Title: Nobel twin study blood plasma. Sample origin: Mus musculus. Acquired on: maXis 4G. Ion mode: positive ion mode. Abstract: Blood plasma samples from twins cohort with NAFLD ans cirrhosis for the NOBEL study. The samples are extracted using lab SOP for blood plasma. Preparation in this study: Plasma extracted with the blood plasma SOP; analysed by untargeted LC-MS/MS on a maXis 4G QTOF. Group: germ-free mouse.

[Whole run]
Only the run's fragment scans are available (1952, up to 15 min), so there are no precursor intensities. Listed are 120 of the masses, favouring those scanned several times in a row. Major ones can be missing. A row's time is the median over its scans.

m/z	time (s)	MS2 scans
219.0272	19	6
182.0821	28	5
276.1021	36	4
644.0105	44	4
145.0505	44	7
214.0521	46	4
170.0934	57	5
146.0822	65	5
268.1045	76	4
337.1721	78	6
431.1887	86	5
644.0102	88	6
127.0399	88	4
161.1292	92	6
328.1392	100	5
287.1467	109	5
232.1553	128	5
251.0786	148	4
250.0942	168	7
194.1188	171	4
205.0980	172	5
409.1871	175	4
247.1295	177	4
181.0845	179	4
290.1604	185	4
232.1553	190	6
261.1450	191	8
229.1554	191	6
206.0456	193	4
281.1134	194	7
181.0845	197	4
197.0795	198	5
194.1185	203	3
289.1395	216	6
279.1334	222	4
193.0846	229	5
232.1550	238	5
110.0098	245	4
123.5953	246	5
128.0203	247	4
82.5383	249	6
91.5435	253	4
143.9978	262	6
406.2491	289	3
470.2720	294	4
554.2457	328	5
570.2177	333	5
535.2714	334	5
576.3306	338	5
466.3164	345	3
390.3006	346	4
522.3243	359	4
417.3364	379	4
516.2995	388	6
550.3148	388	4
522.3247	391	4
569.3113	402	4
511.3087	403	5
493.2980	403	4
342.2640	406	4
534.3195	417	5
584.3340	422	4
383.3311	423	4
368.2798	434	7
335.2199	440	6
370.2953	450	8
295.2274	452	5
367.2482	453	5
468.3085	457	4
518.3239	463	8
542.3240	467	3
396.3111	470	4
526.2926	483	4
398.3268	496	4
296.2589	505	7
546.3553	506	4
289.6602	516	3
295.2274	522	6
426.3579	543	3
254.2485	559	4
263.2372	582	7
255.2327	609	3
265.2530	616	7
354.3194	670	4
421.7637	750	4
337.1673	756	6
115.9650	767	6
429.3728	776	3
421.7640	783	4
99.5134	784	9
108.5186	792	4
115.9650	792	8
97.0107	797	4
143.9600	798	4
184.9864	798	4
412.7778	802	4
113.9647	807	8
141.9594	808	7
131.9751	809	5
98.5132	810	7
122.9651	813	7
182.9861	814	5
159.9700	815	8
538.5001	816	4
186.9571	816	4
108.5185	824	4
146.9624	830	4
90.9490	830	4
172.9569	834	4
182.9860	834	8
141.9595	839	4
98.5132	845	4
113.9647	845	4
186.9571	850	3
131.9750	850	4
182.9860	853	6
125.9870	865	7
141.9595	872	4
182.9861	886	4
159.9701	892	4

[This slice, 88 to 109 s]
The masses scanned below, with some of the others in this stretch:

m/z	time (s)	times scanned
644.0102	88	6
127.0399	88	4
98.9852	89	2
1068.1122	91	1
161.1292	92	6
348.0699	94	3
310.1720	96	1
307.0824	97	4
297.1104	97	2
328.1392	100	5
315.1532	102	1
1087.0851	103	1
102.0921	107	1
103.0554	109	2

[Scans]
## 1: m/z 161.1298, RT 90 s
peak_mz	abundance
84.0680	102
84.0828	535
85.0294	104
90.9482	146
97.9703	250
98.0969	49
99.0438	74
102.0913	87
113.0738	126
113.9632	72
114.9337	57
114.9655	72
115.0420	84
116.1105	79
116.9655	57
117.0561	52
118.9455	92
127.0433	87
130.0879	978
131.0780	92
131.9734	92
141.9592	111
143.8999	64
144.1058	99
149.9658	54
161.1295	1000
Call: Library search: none. Formula: undetermined. Precursor loses CH5N to 130.0879. By mass alone: 130.0879 C6H12NO2+, 98.0969 C6H12N+.

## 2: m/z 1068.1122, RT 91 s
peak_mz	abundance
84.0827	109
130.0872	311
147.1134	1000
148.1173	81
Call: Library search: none. Formula: undetermined. By mass alone: 147.1134 C6H15N2O2+, 130.0872 C6H12NO2+.

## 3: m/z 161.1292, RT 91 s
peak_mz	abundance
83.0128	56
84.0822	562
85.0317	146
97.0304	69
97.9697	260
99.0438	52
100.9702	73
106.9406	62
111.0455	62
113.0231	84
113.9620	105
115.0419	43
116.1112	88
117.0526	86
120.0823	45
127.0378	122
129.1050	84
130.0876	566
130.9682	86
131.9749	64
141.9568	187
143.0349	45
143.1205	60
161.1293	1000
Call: Ion formula C7H17N2O2+; adduct and structure open.

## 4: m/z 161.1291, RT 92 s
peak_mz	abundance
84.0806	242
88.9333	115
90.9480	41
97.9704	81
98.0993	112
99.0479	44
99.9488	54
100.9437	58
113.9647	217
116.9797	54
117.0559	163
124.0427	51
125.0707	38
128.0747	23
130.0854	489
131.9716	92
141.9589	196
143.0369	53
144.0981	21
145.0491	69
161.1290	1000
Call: Ion formula probably C7H17N2O2+. A better scan would help confirm this.

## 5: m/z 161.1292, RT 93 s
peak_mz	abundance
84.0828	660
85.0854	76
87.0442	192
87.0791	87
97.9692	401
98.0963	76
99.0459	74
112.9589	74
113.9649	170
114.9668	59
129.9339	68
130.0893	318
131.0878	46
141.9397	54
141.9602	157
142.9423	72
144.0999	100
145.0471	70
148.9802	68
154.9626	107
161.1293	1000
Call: Ion formula probably C7H17N2O2+. Much of the strong signal is not assigned to this ion.

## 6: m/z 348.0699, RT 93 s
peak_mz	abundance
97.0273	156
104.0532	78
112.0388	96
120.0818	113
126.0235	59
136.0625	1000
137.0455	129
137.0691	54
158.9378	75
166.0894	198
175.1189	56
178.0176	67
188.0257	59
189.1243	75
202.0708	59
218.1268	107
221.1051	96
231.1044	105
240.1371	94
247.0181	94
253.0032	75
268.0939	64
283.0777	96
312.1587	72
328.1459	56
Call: [M+H]+ of C10H14N5O7P; probably adenosine 5'-monophosphate, Nc1ncnc2c1ncn2C1OC(COP(=O)(O)O)C(O)C1O or a near isomer. (p = 0.76). Likely class: Purine nucleotides.
Candidates for C10H14N5O7P [M+H]+, with the chance of each:
adenosine 5'-monophosphate, Nc1ncnc2c1ncn2C1OC(COP(=O)(O)O)C(O)C1O, p=0.26
2'-Adenylic acid, Nc1ncnc2c1ncn2C1OC(CO)C(O)C1OP(=O)(O)O, p=0.09
3'-AMP, Nc1ncnc2c1ncn2C1OC(CO)C(OP(=O)(O)O)C1O, p=0.05
Alpha-adenosine monophosphate, Nc1ncnc2ncn(C3OC(COP(=O)(O)O)C(O)C3O)c12, p=0.05
N=c1ncn(C2OC(COP(=O)(O)O)C(O)C2O)c2nc[nH]c12, p=0.03
other, p=0.52
Fragment ions:
97.0273 C3H3N3O+•
120.0818 C8H10N+
136.0625 C5H6N5+
253.0032 C9H6N2O5P+

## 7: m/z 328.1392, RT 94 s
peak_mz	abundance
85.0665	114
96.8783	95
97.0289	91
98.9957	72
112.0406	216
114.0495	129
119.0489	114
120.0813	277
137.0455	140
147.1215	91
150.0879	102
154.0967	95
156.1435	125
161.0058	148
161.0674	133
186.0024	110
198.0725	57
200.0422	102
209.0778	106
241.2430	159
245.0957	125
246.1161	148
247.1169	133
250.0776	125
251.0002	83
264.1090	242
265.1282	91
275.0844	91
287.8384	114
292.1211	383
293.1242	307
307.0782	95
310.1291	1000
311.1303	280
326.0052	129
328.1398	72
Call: Ion formula C15H22NO7+; adduct and structure open.

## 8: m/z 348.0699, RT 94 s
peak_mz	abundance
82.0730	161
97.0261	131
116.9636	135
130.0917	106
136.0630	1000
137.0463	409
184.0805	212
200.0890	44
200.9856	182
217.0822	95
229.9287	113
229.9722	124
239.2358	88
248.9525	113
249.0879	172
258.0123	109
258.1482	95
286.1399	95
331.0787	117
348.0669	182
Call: [M+H]+ of C10H14N5O7P; a weak lead is adenosine 5'-monophosphate, Nc1ncnc2c1ncn2C1OC(COP(=O)(O)O)C(O)C1O or something close to it. (p = 0.57).
Candidates for C10H14N5O7P [M+H]+, with the chance of each:
adenosine 5'-monophosphate, Nc1ncnc2c1ncn2C1OC(COP(=O)(O)O)C(O)C1O, p=0.23
2'-Adenylic acid, Nc1ncnc2c1ncn2C1OC(CO)C(O)C1OP(=O)(O)O, p=0.14
3'-AMP, Nc1ncnc2c1ncn2C1OC(CO)C(OP(=O)(O)O)C1O, p=0.05
N=c1ncn(C2OC(COP(=O)(O)O)C(O)C2O)c2nc[nH]c12, p=0.04
Alpha-adenosine monophosphate, Nc1ncnc2ncn(C3OC(COP(=O)(O)O)C(O)C3O)c12, p=0.03
other, p=0.51
Fragment ions:
136.0630 C5H6N5+
249.0879 C10H11N5O3+•

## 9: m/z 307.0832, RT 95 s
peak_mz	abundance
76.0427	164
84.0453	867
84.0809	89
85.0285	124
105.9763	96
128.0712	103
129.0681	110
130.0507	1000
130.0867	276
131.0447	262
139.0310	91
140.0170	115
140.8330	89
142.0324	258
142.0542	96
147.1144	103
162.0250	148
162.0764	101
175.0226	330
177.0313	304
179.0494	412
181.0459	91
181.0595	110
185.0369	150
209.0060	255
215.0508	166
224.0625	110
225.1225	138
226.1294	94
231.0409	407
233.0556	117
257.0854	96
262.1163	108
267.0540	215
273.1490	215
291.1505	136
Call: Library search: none. Formula: undetermined. By mass alone: 85.0285 C4H5O2+, 84.0809 C5H10N+, 84.0453 C4H6NO+. Commonly read as 84.0453 (glutamate or glutamine fragment), though other structures fit.

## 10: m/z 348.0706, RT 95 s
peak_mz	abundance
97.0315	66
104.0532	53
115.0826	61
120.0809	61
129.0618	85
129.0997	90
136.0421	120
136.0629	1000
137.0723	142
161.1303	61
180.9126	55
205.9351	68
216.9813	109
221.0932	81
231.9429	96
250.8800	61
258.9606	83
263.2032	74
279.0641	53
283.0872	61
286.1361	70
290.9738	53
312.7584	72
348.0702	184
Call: C10H15N5O7P+; most likely C10H14N5O7P as [M+H]+. No structure assigned. (p = 0.89). Likely class: Purine nucleotides.
Candidates for C10H14N5O7P [M+H]+, with the chance of each:
adenosine 5'-monophosphate, Nc1ncnc2c1ncn2C1OC(COP(=O)(O)O)C(O)C1O, p=0.26
2'-Deoxyguanosine 5'-monophosphate, Nc1nc(O)c2ncn(C3CC(O)C(COP(=O)(O)O)O3)c2n1, p=0.12
2'-Adenylic acid, Nc1ncnc2c1ncn2C1OC(CO)C(O)C1OP(=O)(O)O, p=0.06
3'-AMP, Nc1ncnc2c1ncn2C1OC(CO)C(OP(=O)(O)O)C1O, p=0.04
Alpha-adenosine monophosphate, Nc1ncnc2ncn(C3OC(COP(=O)(O)O)C(O)C3O)c12, p=0.03
other, p=0.49
Fragment ions:
120.0809 C8H10N+
136.0629 C5H6N5+
137.0723 C7H9N2O+
348.0702 precursor

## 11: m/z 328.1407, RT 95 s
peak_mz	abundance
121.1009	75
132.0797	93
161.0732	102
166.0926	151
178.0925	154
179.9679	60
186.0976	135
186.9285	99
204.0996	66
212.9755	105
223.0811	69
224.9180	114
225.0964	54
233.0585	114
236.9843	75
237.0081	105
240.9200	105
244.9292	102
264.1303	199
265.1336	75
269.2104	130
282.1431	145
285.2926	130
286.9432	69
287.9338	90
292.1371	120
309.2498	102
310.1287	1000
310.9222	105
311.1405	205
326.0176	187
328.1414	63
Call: Ion formula C15H22NO7+; adduct and structure open. A better scan would help confirm this. Much of the strong signal is not assigned to this ion.

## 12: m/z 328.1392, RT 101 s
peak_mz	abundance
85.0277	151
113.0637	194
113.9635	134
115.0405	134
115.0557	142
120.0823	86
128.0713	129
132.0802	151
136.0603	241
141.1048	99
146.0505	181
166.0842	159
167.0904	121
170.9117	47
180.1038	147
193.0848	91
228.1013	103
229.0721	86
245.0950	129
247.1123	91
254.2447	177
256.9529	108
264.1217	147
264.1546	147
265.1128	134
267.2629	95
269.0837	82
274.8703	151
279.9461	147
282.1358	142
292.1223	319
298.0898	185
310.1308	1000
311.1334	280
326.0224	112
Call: Ion formula probably C15H22NO7+.

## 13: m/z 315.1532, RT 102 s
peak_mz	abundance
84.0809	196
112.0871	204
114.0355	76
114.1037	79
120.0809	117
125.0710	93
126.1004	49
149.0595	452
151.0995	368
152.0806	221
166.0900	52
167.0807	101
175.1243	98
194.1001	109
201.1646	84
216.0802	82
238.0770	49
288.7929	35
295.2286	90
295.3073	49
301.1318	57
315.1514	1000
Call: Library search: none. Formula: undetermined. By mass alone: 120.0809 C8H10N+, 112.0871 C5H10N3+, 84.0809 C5H10N+. Commonly read as 120.0809 (phenylalanine immonium), 84.0809 (lysine or pipecolate immonium), though other structures fit.

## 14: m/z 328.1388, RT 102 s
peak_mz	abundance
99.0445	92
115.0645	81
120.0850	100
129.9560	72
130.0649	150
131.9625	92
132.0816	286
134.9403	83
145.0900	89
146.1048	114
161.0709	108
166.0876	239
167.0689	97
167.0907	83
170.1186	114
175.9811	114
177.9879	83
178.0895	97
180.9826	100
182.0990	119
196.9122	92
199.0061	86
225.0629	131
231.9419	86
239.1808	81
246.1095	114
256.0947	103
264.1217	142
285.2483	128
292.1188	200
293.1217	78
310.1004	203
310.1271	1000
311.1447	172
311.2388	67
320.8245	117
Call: Ion formula probably C15H22NO7+.

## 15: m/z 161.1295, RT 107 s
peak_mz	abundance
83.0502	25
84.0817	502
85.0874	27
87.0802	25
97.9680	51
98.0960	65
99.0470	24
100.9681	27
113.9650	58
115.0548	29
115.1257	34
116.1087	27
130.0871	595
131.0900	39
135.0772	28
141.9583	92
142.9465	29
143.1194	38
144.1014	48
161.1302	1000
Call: Ion formula C7H17N2O2+; adduct and structure open. (p = 0.92). Likely class: Carboxylic acids and derivatives.
Fragment ions:
83.0502 C5H7O+
84.0817 C5H10N+ (C2H7NO2 lost)
87.0802 C5H11O+ (C2H6N2O lost)
116.1087 C6H14NO+ (CH3NO lost)
130.0871 C6H12NO2+ (CH5N lost)
143.1194 C7H15N2O+ (H2O lost)
161.1302 precursor

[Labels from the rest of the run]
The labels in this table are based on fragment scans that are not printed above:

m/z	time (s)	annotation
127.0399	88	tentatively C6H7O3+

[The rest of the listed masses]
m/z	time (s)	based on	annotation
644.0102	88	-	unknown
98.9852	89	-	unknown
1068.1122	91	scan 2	unknown
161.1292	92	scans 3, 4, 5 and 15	probably C7H17N2O2+
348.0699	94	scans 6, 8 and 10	likely adenosine 5'-monophosphate or an isomer, C10H14N5O7P [M+H]+
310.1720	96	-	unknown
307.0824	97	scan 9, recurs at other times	unknown (perhaps background, or a peak's tail)
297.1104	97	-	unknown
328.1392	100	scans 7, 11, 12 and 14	probably C15H22NO7+
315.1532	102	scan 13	unknown
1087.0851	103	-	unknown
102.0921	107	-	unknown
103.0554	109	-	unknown